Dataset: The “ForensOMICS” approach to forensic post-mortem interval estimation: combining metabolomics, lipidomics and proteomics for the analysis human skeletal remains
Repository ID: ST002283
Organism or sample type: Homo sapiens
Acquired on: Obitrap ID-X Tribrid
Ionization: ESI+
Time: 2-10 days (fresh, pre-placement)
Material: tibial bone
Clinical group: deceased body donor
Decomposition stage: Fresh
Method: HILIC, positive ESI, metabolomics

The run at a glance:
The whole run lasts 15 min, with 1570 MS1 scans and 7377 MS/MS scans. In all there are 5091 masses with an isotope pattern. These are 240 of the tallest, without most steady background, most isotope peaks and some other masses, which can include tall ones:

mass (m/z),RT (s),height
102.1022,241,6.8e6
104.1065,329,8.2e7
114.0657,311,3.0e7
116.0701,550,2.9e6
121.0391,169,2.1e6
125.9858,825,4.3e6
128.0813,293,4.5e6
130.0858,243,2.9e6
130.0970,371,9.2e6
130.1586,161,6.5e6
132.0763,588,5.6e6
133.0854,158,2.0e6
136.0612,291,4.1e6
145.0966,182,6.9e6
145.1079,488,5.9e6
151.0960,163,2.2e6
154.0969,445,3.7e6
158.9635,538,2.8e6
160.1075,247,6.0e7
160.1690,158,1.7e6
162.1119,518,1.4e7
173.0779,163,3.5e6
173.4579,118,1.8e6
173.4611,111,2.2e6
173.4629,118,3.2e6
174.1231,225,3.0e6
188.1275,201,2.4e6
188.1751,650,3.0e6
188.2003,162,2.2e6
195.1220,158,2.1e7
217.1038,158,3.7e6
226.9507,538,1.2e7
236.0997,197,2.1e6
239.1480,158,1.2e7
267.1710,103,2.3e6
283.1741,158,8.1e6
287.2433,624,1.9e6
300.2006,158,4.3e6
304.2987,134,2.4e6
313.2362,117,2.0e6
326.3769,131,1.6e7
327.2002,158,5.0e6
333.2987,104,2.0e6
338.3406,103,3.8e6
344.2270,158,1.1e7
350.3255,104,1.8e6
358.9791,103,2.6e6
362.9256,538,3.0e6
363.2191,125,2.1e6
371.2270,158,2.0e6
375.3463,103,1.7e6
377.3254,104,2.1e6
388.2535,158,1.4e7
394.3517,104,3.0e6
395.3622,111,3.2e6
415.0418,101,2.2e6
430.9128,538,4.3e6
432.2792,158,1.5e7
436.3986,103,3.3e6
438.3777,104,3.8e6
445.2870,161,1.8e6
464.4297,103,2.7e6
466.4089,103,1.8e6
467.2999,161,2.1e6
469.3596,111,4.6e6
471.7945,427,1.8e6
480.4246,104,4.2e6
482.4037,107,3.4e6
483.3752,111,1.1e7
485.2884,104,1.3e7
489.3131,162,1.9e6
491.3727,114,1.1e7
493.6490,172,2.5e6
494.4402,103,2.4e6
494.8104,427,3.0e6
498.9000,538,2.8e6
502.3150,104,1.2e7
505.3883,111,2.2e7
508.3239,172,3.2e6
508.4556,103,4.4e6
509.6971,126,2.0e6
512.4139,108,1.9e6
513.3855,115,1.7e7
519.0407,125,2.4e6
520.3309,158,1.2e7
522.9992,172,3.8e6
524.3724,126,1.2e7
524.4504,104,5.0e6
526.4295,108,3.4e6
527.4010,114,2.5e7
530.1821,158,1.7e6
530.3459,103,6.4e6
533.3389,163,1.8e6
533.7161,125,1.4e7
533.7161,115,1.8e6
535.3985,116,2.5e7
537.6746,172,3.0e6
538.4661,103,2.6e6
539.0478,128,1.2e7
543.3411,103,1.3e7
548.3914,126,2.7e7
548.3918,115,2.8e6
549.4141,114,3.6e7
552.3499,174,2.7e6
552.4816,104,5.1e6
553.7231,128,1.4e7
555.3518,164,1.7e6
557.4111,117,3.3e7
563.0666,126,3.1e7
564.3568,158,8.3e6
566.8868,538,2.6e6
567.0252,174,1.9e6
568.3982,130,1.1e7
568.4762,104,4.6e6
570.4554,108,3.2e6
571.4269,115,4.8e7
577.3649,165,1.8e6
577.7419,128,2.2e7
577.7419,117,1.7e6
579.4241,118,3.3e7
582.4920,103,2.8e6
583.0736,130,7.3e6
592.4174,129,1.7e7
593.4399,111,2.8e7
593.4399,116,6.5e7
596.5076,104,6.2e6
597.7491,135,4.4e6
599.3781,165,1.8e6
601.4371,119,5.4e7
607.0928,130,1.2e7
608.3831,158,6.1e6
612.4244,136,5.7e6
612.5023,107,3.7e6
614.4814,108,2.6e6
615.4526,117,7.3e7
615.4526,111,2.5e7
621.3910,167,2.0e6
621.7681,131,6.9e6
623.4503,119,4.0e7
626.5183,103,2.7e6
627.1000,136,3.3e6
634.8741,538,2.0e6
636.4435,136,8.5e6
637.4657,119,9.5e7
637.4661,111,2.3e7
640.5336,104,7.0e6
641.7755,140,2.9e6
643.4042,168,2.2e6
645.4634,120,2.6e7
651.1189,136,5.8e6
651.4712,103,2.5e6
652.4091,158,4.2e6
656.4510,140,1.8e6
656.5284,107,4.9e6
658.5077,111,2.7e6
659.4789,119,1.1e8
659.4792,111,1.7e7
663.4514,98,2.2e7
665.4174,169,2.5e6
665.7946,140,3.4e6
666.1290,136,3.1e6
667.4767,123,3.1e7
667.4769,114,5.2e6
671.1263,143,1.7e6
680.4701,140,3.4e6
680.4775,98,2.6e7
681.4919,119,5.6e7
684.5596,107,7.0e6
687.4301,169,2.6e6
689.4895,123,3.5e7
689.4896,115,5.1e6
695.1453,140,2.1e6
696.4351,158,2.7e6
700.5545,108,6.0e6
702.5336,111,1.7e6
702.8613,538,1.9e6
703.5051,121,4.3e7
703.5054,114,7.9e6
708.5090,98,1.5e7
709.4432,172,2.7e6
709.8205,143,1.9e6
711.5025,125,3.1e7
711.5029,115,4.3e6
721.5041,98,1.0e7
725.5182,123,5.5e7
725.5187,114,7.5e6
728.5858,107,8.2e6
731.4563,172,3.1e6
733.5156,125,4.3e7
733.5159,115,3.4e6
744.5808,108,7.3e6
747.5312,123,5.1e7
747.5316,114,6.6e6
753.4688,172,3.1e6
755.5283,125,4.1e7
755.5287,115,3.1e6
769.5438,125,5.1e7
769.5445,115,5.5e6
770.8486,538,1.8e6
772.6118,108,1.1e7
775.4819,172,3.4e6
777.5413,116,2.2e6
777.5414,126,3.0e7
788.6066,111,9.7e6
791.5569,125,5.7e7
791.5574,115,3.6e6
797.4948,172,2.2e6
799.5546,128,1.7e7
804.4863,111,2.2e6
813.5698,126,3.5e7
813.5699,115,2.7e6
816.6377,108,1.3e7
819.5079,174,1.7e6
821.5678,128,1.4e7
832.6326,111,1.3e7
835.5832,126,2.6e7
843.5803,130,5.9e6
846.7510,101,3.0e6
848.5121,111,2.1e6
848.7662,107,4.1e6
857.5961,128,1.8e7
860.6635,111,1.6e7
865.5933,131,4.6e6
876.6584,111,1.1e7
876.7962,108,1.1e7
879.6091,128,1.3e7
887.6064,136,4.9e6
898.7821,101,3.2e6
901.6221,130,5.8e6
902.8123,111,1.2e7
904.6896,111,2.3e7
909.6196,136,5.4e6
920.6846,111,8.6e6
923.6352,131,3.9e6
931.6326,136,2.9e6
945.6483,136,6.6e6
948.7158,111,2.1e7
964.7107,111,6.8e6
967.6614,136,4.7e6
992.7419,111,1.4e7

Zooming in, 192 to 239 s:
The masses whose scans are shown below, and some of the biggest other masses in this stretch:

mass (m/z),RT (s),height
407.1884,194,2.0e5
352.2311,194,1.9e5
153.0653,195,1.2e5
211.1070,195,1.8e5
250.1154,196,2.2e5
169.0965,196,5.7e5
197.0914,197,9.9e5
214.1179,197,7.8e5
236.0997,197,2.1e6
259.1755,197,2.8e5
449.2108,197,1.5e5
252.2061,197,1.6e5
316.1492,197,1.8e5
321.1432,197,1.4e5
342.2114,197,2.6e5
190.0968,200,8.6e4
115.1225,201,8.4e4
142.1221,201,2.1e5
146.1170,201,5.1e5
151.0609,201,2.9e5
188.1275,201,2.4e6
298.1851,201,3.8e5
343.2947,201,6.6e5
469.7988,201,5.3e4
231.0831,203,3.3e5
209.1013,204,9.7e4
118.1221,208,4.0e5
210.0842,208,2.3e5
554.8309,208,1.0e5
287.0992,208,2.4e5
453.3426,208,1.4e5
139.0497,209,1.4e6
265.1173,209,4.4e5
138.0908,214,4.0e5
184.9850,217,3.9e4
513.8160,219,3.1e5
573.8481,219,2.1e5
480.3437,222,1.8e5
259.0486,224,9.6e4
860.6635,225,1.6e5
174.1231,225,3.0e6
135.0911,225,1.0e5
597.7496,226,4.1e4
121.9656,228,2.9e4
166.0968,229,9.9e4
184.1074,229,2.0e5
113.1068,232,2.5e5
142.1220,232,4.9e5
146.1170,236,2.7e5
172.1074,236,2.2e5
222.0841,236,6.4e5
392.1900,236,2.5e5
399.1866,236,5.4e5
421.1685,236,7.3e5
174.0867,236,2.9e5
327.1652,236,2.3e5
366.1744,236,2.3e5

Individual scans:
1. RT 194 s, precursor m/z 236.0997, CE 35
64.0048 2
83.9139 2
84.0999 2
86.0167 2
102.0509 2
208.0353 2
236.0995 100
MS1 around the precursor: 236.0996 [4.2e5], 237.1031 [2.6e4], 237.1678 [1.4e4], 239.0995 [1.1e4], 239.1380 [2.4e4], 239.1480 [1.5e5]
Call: Ion formula C9H15N3NaO3+; adduct and structure open. Another ion of the same compound would help confirm this.

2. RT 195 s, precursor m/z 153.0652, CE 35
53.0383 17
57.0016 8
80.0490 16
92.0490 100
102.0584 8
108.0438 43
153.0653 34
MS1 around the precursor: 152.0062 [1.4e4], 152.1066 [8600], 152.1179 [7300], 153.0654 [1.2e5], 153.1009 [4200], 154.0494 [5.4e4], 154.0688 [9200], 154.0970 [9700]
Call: Assigned ions: 108.0438 C6H6NO+, 92.0490 C6H6N+, 53.0383 C4H5+. Likely N1-Methyl-4-pyridone-3-carboxamide, Cn1ccc(=O)c(C(N)=O)c1 (C7H8N2O2, [M+H]+). Confidence 0.74. Likely class: Pyridines and derivatives.
Candidates for C7H8N2O2 [M+H]+, with the chance of each: N1-Methyl-4-pyridone-3-carboxamide, Cn1ccc(=O)c(C(N)=O)c1: 0.74 | N1-Methyl-2-pyridone-5-carboxamide, Cn1cc(C(N)=O)ccc1=O: 0.19 | none of these: 0.07

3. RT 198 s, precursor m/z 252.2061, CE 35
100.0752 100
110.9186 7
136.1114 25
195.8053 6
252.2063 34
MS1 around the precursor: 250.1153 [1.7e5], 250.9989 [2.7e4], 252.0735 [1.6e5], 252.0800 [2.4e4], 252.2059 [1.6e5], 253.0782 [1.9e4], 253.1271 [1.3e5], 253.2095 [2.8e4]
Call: Assigned product ions: 136.1114 C9H14N+, 100.0752 C5H10NO+. Ion formula probably C14H26N3O+. Confidence 0.73. The spectrum may be mixed.

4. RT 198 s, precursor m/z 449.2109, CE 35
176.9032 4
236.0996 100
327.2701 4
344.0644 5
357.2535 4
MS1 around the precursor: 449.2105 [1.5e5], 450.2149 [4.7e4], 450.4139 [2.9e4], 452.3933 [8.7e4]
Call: Appears at about the same time as scan 1, and the two masses fit one molecule, C9H15N3O3, as [M+Na]+ there and [2M+Na]+ here. Going by this scan only: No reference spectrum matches. Tentative formulas, best first: C19H33N2O10+, score 0.10.

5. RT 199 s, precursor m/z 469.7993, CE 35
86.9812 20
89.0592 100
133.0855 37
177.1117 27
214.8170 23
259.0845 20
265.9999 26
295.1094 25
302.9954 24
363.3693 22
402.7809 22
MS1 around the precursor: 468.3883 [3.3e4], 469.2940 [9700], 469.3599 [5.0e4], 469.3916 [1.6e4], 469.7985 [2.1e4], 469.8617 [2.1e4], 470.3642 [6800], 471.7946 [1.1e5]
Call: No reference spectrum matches. No formula scored well. The spectrum may be mixed.

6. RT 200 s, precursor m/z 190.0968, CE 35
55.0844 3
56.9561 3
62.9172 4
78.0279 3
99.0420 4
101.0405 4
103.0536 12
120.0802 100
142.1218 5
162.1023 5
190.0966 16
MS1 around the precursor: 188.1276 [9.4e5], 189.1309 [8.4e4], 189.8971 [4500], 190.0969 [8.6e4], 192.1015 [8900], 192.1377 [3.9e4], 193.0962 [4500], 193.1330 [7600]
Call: Fragments: 120.0802 C8H10N+, 103.0536 C8H7+. Likely formula C10H11N3O ([M+H]+, ion C10H12N3O+). Confidence 0.96.
Candidates for C10H11N3O [M+H]+, with the chance of each: 2-amino-4-benzyl-1,4-dihydroimidazol-5-one, NC1=NC(Cc2ccccc2)C(=O)N1: 0.13 | none of these: 0.87

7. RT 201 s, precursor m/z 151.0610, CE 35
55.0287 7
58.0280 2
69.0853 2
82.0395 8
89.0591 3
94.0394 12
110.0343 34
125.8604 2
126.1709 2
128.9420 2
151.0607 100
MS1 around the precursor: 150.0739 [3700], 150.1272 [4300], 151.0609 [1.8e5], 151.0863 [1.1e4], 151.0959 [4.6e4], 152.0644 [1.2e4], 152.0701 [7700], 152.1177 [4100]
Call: Assigned ions: 110.0343 C4H4N3O+, 94.0394 C4H4N3+, 82.0395 C3H4N3+, 58.0280 C2H4NO+, 55.0287 C2H3N2+. Ion formula C6H7N4O+; adduct and structure open. Confidence 1.00. Likely class: Imidazopyrimidines.

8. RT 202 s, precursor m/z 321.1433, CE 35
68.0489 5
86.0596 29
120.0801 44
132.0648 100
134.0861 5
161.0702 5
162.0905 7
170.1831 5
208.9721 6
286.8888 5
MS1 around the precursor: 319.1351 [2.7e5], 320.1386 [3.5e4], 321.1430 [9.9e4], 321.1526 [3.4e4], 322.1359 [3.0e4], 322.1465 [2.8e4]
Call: Assigned product ions: 132.0648 C5H10NO3+, 120.0801 C8H10N+. Likely formula C16H20N2O5 ([M+H]+, ion C16H21N2O5+). Confidence 0.99. Likely class: Carboxylic acids and derivatives.
Candidates for C16H20N2O5 [M+H]+, with the chance of each: CC(=O)NC(Cc1ccccc1)C(=O)N1CC(O)CC1C(=O)O (in silico): 0.23 | none of these: 0.77

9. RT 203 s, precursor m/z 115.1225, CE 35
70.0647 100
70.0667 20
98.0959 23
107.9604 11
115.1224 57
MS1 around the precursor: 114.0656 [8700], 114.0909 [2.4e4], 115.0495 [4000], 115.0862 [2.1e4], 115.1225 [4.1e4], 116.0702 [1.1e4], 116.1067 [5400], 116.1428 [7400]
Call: Assigned product ions: 98.0959 C6H12N+, 70.0647 C4H8N+. Ion formula C6H15N2+; adduct and structure open. Confidence 1.00. Likely class: Organonitrogen compounds.
Candidates for C6H14N2 [M+H]+, with the chance of each: 2-Piperidinemethanamine, NCC1CCCCN1: 0.08 | 3-N-ethylbut-2-ene-2,3-diamine, CCNC(C)=C(C)N: 0.05 | 1-N'-ethylbut-1-ene-1,1-diamine, CCC=C(N)NCC: 0.05 | none of these: 0.82

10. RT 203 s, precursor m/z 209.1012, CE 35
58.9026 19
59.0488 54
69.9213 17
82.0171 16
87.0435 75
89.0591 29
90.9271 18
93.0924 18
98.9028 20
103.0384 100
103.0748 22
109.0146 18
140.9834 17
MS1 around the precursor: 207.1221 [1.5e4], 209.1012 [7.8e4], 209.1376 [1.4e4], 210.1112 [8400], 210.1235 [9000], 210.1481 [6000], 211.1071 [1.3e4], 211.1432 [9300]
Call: Assigned product ions: 103.0384 C4H7O3+, 87.0435 C4H7O2+, 59.0488 C3H7O+. Ion formula C8H17O6+; adduct and structure open. Confidence 0.99.

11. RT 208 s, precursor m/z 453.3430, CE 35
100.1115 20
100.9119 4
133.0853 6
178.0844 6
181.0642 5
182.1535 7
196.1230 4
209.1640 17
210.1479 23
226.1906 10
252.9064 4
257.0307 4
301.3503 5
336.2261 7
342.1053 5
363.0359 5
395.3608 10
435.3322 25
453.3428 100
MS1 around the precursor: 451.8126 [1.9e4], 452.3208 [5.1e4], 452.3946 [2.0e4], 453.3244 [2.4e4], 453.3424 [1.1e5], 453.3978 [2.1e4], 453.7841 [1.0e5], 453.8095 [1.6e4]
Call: Ion formula C24H45N4O4+; adduct and structure open. Confidence 1.00.

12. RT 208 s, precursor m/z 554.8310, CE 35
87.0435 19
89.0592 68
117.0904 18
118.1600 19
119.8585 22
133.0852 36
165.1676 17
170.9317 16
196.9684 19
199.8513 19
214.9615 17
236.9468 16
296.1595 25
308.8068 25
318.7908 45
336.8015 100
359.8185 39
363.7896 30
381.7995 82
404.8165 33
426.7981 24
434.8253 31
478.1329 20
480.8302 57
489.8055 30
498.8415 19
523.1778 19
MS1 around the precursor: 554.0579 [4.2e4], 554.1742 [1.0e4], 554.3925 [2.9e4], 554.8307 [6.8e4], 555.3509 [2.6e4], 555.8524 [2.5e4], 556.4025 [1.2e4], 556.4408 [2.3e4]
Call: Likely inorganic or metal-containing ion. Confidence 0.65.

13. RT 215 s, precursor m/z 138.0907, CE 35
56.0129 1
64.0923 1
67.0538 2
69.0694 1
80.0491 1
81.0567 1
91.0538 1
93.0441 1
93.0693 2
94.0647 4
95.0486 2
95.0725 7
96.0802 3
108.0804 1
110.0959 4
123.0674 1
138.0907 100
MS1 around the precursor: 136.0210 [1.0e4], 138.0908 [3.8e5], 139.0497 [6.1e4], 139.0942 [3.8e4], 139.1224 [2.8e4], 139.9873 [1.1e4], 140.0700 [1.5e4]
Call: Assigned ions: 110.0959 C7H12N+, 96.0802 C6H10N+, 94.0647 C6H8N+, 93.0693 C7H9+. Likely formula C8H11NO ([M+H]+, ion C8H12NO+). Confidence 0.98. Likely class: Pyridines and derivatives.

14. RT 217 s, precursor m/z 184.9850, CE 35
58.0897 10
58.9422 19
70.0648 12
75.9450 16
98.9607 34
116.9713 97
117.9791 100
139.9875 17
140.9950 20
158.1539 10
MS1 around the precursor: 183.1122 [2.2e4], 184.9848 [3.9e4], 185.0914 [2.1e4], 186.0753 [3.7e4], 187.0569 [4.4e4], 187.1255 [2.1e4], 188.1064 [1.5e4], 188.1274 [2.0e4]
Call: Likely inorganic or metal-containing ion. Confidence 0.80.

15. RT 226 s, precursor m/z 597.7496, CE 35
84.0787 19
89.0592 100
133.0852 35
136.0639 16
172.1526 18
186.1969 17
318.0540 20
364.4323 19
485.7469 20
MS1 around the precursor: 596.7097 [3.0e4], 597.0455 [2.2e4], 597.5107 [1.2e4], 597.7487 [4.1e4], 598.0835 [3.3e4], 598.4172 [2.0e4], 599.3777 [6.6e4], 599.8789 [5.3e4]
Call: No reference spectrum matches. No formula scored well. The spectrum may be mixed.

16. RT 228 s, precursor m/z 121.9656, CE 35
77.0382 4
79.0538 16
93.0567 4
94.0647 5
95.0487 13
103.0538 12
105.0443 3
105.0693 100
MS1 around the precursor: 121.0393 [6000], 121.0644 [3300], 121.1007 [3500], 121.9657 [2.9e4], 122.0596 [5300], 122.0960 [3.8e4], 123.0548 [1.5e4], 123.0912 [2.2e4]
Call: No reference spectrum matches. No formula scored well. The spectrum may be mixed.

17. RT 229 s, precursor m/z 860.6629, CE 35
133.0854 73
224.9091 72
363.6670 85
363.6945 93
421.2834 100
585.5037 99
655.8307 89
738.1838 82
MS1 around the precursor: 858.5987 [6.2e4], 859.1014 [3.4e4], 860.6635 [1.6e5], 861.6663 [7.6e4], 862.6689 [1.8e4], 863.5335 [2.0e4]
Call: Ion formula probably C44H94NO14+. This scan alone may not settle the call. Much of the strong signal is not assigned to this ion.

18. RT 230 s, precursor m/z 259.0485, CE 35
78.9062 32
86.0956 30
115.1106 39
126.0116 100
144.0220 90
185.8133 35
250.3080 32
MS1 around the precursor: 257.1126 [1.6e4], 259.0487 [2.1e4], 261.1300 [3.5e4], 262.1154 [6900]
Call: Ion formula probably C8H11N4O4S+. This scan alone may not settle the call. Confidence 0.70.

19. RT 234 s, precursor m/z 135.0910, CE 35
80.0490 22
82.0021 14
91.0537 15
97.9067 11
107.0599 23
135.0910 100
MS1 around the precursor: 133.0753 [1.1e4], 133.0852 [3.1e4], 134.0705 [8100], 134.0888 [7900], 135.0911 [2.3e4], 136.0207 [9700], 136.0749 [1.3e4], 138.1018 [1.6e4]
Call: Fragments: 107.0599 C6H7N2+, 91.0537 C7H7+, 80.0490 C5H6N+. Likely formula C8H10N2 ([M+H]+, ion C8H11N2+). Confidence 0.86.
Candidates for C8H10N2 [M+H]+, with the chance of each: 1-azabicyclo[2.2.2]oct-2-ene-2-carbonitrile, N#CC1=CC2CCN1CC2: 0.05 | 1-ethyl-5-ethynyl-4-methylpyrazole, C#Cc1c(C)cnn1CC: 0.03 | 2-[(prop-2-enylideneamino)methylidene]butanenitrile, C=CC=NC=C(C#N)CC: 0.03 | none of these: 0.89

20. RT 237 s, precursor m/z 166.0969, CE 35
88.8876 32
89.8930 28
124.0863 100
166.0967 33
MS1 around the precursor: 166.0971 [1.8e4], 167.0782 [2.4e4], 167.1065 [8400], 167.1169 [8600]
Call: Likely formula C8H11N3O ([M+H]+, ion C8H12N3O+). Confidence 0.85.
Candidates for C8H11N3O [M+H]+, with the chance of each: CC(=O)Nc1ccc(C)c(N)n1 (in silico): 0.07 | CC(=O)Nc1nc(N)ccc1C (in silico): 0.03 | none of these: 0.90

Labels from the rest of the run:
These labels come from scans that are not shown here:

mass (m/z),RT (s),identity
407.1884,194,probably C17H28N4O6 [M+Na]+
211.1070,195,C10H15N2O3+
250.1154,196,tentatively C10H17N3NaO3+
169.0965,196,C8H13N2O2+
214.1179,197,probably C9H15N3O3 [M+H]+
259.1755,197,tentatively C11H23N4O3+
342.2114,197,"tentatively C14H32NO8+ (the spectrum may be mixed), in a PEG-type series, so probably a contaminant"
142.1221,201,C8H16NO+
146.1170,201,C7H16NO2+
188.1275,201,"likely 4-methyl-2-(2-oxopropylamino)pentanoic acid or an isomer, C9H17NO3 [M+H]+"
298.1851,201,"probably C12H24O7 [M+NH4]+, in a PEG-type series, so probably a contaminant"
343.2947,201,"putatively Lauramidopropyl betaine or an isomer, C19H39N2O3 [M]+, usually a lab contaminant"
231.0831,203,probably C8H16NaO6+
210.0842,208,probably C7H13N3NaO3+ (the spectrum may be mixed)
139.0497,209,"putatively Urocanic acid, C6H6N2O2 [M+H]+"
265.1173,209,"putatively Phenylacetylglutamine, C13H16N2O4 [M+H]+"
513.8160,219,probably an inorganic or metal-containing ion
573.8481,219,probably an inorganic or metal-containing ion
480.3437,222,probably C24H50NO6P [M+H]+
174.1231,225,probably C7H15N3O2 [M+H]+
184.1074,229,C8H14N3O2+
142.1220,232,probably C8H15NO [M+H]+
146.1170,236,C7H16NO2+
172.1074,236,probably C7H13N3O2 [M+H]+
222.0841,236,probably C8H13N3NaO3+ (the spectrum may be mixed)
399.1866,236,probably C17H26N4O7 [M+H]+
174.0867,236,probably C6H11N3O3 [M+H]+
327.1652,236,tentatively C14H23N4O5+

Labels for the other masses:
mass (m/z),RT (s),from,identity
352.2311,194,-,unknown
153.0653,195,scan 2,"likely N1-Methyl-4-pyridone-3-carboxamide, C7H8N2O2 [M+H]+"
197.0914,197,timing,probably [M+H-NH3]+ of the molecule that gives 214.1179 (C9H15N3O3)
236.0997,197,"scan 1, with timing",probably [M+Na]+ of the molecule that gives 214.1179 (C9H15N3O3)
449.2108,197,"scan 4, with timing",probably [2M+Na]+ of the molecule that gives 214.1179 (C9H15N3O3)
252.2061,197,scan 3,tentatively C14H26N3O+ (the spectrum may be mixed)
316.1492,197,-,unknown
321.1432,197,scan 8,probably C16H20N2O5 [M+H]+
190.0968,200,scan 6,probably C10H11N3O [M+H]+
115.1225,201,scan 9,C6H15N2+
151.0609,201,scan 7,C6H7N4O+
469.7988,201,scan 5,unknown
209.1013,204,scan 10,C8H17O6+
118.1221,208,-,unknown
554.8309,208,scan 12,probably an inorganic or metal-containing ion
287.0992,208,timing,probably [M+Na]+ of the molecule that gives 265.1173 (putatively Phenylacetylglutamine)
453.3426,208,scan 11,C24H45N4O4+
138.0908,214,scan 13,probably C8H11NO [M+H]+
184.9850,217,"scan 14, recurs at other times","probably an inorganic or metal-containing ion (perhaps background, or a peak's tail)"
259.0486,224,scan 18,tentatively C8H11N4O4S+
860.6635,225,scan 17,tentatively C44H94NO14+ (the spectrum may be mixed)
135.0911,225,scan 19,probably C8H10N2 [M+H]+
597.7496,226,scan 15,unknown
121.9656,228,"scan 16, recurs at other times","unknown (perhaps background, or a peak's tail)"
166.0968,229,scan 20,probably C8H11N3O [M+H]+
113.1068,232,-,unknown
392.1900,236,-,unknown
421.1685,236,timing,probably [M+Na]+ of the molecule that gives 399.1866 (C17H26N4O7)
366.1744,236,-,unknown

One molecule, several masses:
- At 197 s, 4 masses probably come from one molecule, C9H15N3O3: 214.1179 [M+H]+, 236.0997 [M+Na]+, 449.2108 [2M+Na]+ and 197.0914 [M+H-NH3]+.
- At 209 s, 2 masses probably come from one molecule, putatively Phenylacetylglutamine (C13H16N2O4): 265.1173 [M+H]+ and 287.0992 [M+Na]+.
- At 236 s, 2 masses probably come from one molecule, C17H26N4O7: 399.1866 [M+H]+ and 421.1685 [M+Na]+.